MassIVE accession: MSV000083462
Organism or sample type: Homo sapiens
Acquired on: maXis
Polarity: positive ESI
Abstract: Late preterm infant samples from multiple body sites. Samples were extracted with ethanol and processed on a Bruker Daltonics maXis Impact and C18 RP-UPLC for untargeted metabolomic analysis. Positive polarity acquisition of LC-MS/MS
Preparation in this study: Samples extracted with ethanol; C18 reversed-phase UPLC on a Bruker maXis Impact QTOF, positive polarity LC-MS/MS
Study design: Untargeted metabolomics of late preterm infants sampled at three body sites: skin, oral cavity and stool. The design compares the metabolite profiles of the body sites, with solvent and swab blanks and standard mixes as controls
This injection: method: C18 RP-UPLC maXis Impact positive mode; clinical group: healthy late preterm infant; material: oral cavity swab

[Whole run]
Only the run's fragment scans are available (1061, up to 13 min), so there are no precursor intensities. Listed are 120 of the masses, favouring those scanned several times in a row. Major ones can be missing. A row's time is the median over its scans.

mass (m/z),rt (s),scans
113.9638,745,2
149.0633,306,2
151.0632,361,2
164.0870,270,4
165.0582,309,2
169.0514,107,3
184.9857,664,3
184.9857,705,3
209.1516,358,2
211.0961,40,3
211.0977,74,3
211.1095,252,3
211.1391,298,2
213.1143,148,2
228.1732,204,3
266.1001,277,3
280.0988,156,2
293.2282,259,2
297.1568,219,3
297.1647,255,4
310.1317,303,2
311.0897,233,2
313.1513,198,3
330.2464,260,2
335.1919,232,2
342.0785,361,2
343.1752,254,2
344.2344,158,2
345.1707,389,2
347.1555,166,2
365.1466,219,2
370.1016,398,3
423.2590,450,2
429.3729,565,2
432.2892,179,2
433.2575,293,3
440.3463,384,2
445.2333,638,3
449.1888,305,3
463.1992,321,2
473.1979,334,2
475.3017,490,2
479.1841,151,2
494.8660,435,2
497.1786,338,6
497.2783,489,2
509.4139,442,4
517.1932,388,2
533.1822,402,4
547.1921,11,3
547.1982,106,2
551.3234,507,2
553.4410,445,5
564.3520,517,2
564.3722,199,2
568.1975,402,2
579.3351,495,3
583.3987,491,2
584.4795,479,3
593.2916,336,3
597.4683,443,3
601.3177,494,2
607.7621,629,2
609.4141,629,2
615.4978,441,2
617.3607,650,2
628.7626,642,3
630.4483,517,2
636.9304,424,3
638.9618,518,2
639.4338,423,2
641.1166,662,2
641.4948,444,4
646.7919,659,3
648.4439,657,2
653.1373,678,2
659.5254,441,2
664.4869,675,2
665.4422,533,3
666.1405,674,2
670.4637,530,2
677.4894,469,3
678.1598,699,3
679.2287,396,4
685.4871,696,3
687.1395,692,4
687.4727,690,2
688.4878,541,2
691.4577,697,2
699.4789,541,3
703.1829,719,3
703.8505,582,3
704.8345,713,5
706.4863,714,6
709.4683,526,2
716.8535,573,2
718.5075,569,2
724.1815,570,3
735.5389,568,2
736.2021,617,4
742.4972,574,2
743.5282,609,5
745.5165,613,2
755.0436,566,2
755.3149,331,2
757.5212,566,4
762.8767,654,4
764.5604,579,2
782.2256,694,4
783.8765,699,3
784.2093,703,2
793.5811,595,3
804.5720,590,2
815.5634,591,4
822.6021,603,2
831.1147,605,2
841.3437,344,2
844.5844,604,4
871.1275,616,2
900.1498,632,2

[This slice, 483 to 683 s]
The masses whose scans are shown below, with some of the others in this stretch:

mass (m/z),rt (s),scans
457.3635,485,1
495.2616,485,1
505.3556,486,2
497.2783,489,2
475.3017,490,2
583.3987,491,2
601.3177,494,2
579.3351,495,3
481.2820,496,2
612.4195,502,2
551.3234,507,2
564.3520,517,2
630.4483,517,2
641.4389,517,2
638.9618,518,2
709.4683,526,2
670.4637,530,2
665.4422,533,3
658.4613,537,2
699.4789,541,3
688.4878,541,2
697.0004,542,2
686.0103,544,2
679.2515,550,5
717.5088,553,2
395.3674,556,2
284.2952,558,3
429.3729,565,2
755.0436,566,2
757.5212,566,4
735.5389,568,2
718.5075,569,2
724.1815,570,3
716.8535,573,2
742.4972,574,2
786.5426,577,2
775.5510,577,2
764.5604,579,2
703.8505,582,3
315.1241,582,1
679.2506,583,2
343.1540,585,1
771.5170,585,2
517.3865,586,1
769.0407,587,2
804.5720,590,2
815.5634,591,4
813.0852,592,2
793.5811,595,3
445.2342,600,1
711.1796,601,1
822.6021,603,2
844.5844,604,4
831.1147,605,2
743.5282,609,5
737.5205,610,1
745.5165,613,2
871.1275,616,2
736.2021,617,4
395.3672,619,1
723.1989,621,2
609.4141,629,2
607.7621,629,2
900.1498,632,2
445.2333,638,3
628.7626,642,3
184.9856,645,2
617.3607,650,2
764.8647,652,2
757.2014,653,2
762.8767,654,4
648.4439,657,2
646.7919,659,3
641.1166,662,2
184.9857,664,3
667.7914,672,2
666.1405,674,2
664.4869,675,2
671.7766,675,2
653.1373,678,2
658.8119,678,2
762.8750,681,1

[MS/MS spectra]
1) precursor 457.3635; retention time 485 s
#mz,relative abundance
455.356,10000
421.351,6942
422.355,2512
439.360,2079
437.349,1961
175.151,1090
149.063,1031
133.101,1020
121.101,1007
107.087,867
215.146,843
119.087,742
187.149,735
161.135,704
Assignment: Best ion formula, uncertain: C30H47O3+. The selected precursor is its M+2 isotope peak.

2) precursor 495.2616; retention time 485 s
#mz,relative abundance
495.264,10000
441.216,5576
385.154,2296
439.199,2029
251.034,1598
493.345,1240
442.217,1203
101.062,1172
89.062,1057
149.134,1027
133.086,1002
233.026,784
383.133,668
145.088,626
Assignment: Best ion formula, uncertain: C30H40O4P+. This scan alone may not settle the call. Estimated probability 0.71.
Candidates for C30H39O4P [M+H]+, with the chance of each: tris(4-tert-butylphenyl) phosphate, CC(C)(C)c1ccc(OP(=O)(Oc2ccc(C(C)(C)C)cc2)Oc2ccc(C(C)(C)C)cc2)cc1: 0.22 | tris[4-(2-methylpropyl)phenyl] phosphate, CC(C)Cc1ccc(OP(=O)(Oc2ccc(CC(C)C)cc2)Oc2ccc(CC(C)C)cc2)cc1: 0.08 | Tris(tert-butylphenyl) phosphate, CC(C)(C)c1ccccc1OP(=O)(Oc1ccccc1C(C)(C)C)Oc1ccccc1C(C)(C)C: 0.03 | other: 0.67
Peak assignments: 149.134 C11H17+ | 385.154 C22H26O4P+ | 439.199 C26H32O4P+ | 441.216 C26H34O4P+ | 495.264 C30H40O4P+ (precursor)

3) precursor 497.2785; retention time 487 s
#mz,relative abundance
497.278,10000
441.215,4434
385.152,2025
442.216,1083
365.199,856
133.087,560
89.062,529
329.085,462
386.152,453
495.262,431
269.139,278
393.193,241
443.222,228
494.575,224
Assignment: Tentatively bis(2,4-ditert-butylphenyl) hydrogen phosphate, CC(C)(C)c1ccc(OP(=O)(O)Oc2ccc(C(C)(C)C)cc2C(C)(C)C)c(C(C)(C)C)c1 (C28H43O4P, [M+Na]+). This ion alone may not settle the call. Estimated probability 0.54.
Peak assignments: 385.152 C20H27NaO4P+ | 441.215 C24H35NaO4P+ | 497.278 C28H43NaO4P+ (precursor)

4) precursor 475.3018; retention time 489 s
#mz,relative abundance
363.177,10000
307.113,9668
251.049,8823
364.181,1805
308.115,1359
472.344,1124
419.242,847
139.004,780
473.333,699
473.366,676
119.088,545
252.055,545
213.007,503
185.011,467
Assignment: Ion C28H44O4P+, likely [M+H]+ of C28H43O4P; structure open. Estimated probability 0.88. Class: Organic phosphoric acids and derivatives.
Peak assignments: 307.113 C16H20O4P+ | 363.177 C20H28O4P+

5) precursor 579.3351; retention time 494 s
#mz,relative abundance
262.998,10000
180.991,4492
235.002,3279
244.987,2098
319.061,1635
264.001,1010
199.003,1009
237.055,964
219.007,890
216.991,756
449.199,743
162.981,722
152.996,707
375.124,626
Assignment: Best ion formula, uncertain: C28H52O10P+. This scan alone may not settle the call.

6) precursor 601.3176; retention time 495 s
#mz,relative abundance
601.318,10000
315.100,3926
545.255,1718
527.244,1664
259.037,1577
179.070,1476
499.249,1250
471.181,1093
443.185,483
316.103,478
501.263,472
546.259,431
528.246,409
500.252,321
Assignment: Ion C28H51NaO10P+, likely [M+Na]+ of C28H51O10P; structure open. This scan alone may not settle the call. Estimated probability 0.76.
Peak assignments: 471.181 C20H33NaO9P+ | 527.244 C24H41NaO9P+ | 545.255 C24H43NaO10P+ | 601.318 C28H51NaO10P+ (precursor)

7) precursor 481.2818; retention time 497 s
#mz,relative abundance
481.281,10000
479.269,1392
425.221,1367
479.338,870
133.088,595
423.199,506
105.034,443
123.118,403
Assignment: Best ion formula, uncertain: C32H37N2O2+. This scan alone may not settle the call. Estimated probability 0.70.
Candidates for C32H36N2O2 [M+H]+, with the chance of each: 4-[4-(4-butoxyanilino)phenyl]-N-(4-butoxyphenyl)aniline, CCCCOc1ccc(Nc2ccc(-c3ccc(Nc4ccc(OCCCC)cc4)cc3)cc2)cc1: 0.06 | CCCCn1c2cc3c(=O)c4c(C)cc(C)cc4n(CCCC)c3cc2c(=O)c2c(C)cc(C)cc21: 0.05 | 2,5,9-tributyl-12H-quinolino[2,3-b]acridine-7,14-dione, CCCCc1ccc2[nH]c3cc4c(=O)c5cc(CCCC)ccc5n(CCCC)c4cc3c(=O)c2c1: 0.03 | other: 0.86
Peak assignments: 105.034 C7H5O+ | 123.118 C9H15+ | 425.221 C28H29N2O2+ | 481.281 C32H37N2O2+ (precursor)

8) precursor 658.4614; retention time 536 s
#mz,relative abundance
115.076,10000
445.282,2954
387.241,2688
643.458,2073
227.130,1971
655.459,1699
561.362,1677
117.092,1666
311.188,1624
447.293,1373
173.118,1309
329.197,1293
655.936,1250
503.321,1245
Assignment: Unassigned.

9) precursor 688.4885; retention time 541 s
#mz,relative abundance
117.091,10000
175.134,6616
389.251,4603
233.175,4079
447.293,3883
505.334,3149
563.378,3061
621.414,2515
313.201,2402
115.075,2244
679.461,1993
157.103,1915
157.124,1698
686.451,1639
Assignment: Tentative formulas, best first: C37H71NO8P+ 0.24.

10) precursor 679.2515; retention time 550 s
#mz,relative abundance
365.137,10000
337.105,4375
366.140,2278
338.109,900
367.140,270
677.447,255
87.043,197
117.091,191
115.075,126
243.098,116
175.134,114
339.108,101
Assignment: Tentative formulas, best first: C40H39O10+ 0.12.

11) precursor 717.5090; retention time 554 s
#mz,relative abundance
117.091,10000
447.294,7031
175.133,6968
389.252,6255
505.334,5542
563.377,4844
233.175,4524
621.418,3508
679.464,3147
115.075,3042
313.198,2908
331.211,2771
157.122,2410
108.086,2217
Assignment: Tentative formulas, best first: C39H74O9P+ 0.36; C46H69O6+ 0.20.

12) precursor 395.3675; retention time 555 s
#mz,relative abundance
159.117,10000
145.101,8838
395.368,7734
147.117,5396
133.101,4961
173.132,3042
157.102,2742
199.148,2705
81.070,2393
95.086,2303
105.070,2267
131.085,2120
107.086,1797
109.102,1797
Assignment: Best ion formula, uncertain: C29H47+. Estimated probability 0.88.
Candidates, with the chance of each: Ikshusterol, CCC(CCC(C)C1CCC2C3C(O)C=C4CC(O)CCC4(C)C3CCC12C)C(C)C as [M+H-2H2O]+: 0.19 | Stigmast-4-ene-3,6-diol, CCC(CCC(C)C1CCC2C3CC(O)C4=CC(O)CCC4(C)C3CCC12C)C(C)C as [M+H-2H2O]+: 0.04 | CCC(CCC(C)C1CCC2C3C=CC4=CC=CCC4(C)C3CCC12C)C(C)C as [M+H]+: 0.04 | other: 0.73
Peak assignments: 81.070 C6H9+ | 95.086 C7H11+ | 105.070 C8H9+ | 107.086 C8H11+ | 109.102 C8H13+ | 131.085 C10H11+ | 133.101 C10H13+ | 145.101 C11H13+ | 147.117 C11H15+ | 157.102 C12H13+ | 159.117 C12H15+ | 173.132 C13H17+ | 199.148 C15H19+ | 395.368 C29H47+ (precursor)

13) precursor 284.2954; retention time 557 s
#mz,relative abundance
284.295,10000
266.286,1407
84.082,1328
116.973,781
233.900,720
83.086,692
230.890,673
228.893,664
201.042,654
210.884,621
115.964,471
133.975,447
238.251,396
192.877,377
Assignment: Ion C18H38NO+, likely [M+H]+ of C18H37NO; structure open.

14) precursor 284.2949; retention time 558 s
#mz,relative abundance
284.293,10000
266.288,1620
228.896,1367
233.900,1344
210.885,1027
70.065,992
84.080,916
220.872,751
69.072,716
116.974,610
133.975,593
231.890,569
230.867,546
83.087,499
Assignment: Ion C18H38NO+, likely [M+H]+ of C18H37NO; structure open.

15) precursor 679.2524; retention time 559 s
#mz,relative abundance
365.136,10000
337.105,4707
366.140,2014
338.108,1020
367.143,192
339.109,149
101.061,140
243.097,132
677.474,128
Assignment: Tentative formulas, best first: C40H39O10+ 0.16.

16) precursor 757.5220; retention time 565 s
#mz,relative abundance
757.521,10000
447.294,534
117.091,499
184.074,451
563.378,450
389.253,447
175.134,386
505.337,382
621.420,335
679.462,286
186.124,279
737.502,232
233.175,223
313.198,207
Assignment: Best ion formula, uncertain: C42H75N2NaO6P+. This ion alone may not settle the call. Estimated probability 0.82.
Peak assignments: 117.091 C6H13O2+ | 175.134 C9H19O3+ | 186.124 C11H17NNa+ | 757.521 C42H75N2NaO6P+ (precursor)

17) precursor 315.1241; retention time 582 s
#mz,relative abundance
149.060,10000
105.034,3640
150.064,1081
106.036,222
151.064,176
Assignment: [M+H]+ of C18H18O5; probably Diethylene glycol dibenzoate, O=C(OCCOCCOC(=O)c1ccccc1)c1ccccc1 or a near isomer. Estimated probability 0.89.
Candidates for C18H18O5 [M+H]+, with the chance of each: Diethylene glycol dibenzoate, O=C(OCCOCCOC(=O)c1ccccc1)c1ccccc1: 0.45 | other: 0.55
Peak assignments: 105.034 C7H5O+ | 149.060 C9H9O2+

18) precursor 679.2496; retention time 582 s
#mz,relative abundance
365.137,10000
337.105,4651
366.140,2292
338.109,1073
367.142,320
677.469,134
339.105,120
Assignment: Tentative formulas, best first: C29H43O18+ 0.09.

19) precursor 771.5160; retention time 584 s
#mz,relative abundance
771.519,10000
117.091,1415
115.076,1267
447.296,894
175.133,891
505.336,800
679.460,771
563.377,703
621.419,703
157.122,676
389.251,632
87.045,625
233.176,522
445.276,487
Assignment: Best ion formula, uncertain: C42H76O10P+.
Peak assignments: 87.045 C4H7O2+ | 115.076 C6H11O2+ | 117.091 C6H13O2+ | 157.122 C9H17O2+ | 175.133 C9H19O3+ | 233.176 C12H25O4+ | 679.460 C35H68O10P+ | 771.519 C42H76O10P+ (precursor)

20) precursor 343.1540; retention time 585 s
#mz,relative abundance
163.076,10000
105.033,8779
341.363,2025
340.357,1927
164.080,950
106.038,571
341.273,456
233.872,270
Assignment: Tentatively Di(propylene glycol) dibenzoate, CC(COCC(C)OC(=O)c1ccccc1)OC(=O)c1ccccc1 (C20H22O5, [M+H]+). Estimated probability 0.60.
Candidates for C20H22O5 [M+H]+, with the chance of each: Di(propylene glycol) dibenzoate, CC(COCC(C)OC(=O)c1ccccc1)OC(=O)c1ccccc1: 0.60 | 2-(2-benzoyloxypropoxy)propyl benzoate, CC(COC(=O)c1ccccc1)OCC(C)OC(=O)c1ccccc1: 0.11 | 3-(3-benzoyloxypropoxy)propyl benzoate, O=C(OCCCOCCCOC(=O)c1ccccc1)c1ccccc1: 0.10 | 2-(1-benzoyloxypropan-2-yloxy)propyl benzoate, CC(COC(=O)c1ccccc1)OC(C)COC(=O)c1ccccc1: 0.09 | other: 0.10
Peak assignments: 105.033 C7H5O+ | 163.076 C10H11O2+

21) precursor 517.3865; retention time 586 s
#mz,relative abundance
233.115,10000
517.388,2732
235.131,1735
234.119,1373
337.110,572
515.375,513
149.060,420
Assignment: Ion C30H54NaO5+, likely [M+Na]+ of C30H54O5; structure open. Estimated probability 0.88.
Peak assignments: 149.060 C9H9O2+ | 517.388 C30H54NaO5+ (precursor)

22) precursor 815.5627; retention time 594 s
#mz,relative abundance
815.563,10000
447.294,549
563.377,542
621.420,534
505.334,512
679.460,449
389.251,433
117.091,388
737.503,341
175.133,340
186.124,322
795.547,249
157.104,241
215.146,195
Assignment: Best ion formula, uncertain: C46H81NaO8P+. This ion alone may not settle the call.

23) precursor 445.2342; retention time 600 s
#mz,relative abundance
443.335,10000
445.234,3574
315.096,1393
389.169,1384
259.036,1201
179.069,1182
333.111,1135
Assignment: Best ion formula, uncertain: C20H39NaO7P+.

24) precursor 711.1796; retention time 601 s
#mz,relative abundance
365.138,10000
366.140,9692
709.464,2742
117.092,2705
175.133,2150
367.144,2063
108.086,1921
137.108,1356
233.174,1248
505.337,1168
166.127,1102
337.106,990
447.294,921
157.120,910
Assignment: Small ions: 137.108 C8H13N2+.

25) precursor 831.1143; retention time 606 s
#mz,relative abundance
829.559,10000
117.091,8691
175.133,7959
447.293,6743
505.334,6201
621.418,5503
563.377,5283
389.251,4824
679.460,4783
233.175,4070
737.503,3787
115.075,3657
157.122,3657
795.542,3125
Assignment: Not annotated.

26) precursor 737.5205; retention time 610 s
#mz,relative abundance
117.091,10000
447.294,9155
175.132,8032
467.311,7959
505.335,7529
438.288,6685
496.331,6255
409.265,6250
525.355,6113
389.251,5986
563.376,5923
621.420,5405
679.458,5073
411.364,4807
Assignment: Tentatively the lipid SM 36:6;O3 (C41H73N2O7P, [M+H]+). This scan alone may not settle the call. Estimated probability 0.63.
Peak assignments: 117.091 C6H13O2+ | 175.132 C9H19O3+ | 409.265 C22H38N2O3P+ | 411.364 C29H47O+ | 447.294 C22H44N2O5P+ | 621.420 C38H58N2O3P+

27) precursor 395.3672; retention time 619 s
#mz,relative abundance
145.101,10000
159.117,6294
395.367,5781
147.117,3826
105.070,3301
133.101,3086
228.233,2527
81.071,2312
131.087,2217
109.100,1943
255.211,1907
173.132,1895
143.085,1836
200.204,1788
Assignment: Ion C29H47+, likely [M+H-2H2O]+ of C29H50O2; structure open. Estimated probability 0.86.
Peak assignments: 81.071 C6H9+ | 105.070 C8H9+ | 109.100 C8H13+ | 131.087 C10H11+ | 133.101 C10H13+ | 143.085 C11H11+ | 145.101 C11H13+ | 147.117 C11H15+ | 159.117 C12H15+ | 173.132 C13H17+ | 255.211 C19H27+ | 395.367 C29H47+ (precursor)

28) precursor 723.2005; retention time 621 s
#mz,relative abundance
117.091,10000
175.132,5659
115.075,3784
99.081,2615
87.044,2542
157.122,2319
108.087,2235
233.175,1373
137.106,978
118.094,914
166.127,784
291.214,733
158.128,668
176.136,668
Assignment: Small ions: 87.044 C4H7O2+.

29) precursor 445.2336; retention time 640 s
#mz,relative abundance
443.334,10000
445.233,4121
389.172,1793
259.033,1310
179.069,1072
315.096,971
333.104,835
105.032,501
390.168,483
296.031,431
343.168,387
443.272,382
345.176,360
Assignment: Best ion formula, uncertain: C20H39NaO7P+.

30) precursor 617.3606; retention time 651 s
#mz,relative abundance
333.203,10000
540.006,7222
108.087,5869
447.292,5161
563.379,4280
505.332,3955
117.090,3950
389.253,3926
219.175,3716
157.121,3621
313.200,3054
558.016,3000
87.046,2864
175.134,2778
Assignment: Small ions: 87.046 C4H7O2+.

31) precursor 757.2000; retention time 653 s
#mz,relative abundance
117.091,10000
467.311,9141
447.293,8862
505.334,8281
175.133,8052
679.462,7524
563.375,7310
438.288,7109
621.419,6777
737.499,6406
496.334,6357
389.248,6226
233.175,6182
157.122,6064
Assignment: No confident match or formula.

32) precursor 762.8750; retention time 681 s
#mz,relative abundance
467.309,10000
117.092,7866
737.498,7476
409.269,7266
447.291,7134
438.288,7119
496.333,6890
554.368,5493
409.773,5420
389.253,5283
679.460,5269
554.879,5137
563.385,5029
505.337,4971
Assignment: Unassigned.

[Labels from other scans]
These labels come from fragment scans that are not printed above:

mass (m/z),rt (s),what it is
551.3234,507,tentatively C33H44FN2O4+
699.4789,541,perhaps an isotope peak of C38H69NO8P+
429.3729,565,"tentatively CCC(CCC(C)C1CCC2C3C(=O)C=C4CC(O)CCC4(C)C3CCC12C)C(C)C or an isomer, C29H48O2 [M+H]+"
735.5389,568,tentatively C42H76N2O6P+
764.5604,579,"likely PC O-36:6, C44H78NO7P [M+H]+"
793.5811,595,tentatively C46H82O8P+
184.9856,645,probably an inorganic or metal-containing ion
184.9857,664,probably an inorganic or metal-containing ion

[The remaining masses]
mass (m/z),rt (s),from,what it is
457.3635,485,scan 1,perhaps an isotope peak of C30H47O3+
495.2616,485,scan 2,tentatively C30H40O4P+
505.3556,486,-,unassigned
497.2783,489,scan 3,"tentatively bis(2,4-ditert-butylphenyl) hydrogen phosphate, C28H43O4P [M+Na]+, usually a lab contaminant"
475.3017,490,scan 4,probably C28H43O4P [M+H]+
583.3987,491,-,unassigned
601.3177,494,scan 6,probably C28H51O10P [M+Na]+
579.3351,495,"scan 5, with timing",probably [M+H]+ of the molecule that gives 601.3177 (C28H51O10P)
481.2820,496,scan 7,tentatively C32H37N2O2+
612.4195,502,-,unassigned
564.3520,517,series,"probably an ethoxylated polymer, one of a series 44.026 Da apart in neutral mass"
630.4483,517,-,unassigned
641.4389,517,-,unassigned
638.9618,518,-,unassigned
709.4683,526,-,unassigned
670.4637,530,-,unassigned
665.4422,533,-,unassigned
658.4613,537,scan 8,unassigned
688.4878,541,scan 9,unassigned
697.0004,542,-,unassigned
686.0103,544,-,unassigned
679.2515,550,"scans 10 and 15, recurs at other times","unassigned (perhaps background, or a peak's tail)"
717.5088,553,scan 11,unassigned
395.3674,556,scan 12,tentatively C29H47+
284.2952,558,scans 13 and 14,probably C18H37NO [M+H]+
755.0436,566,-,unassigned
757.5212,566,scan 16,tentatively C42H75N2NaO6P+
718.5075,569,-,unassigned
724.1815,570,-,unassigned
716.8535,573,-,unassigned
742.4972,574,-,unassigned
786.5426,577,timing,probably [M+Na]+ of the molecule that gives 764.5604 (likely PC O-36:6)
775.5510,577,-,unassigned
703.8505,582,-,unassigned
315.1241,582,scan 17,"likely Diethylene glycol dibenzoate or an isomer, C18H18O5 [M+H]+, usually a lab contaminant"
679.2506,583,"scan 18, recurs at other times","unassigned (perhaps background, or a peak's tail)"
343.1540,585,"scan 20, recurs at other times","tentatively Di(propylene glycol) dibenzoate, C20H22O5 [M+H]+, usually a lab contaminant (perhaps background, or a peak's tail)"
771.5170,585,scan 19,tentatively C42H76O10P+
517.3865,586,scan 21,probably C30H54O5 [M+Na]+
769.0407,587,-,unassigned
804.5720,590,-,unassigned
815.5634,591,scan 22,tentatively C46H81NaO8P+
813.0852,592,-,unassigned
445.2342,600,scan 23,tentatively C20H39NaO7P+
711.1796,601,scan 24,unassigned
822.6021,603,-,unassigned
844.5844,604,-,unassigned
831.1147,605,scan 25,unassigned
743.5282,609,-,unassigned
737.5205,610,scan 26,"tentatively SM 36:6;O3, C41H73N2O7P [M+H]+"
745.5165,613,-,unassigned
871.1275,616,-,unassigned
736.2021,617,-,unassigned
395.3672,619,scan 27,probably C29H50O2 [M+H-2H2O]+
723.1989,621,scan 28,unassigned
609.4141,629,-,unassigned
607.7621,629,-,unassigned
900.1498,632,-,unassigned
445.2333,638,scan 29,tentatively C20H39NaO7P+
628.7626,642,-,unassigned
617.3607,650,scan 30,unassigned
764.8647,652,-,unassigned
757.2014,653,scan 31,unassigned
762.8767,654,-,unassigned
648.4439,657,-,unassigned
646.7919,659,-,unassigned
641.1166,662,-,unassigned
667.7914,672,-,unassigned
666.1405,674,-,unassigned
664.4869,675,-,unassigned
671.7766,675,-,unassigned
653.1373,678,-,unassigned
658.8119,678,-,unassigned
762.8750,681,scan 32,unassigned

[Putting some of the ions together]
- At 494 s, 2 masses probably come from one molecule, C28H51O10P: 601.3177 [M+Na]+ and 579.3351 [M+H]+.
- At 579 s, 2 masses probably come from one molecule, likely PC O-36:6 (C44H78NO7P): 764.5604 [M+H]+ and 786.5426 [M+Na]+.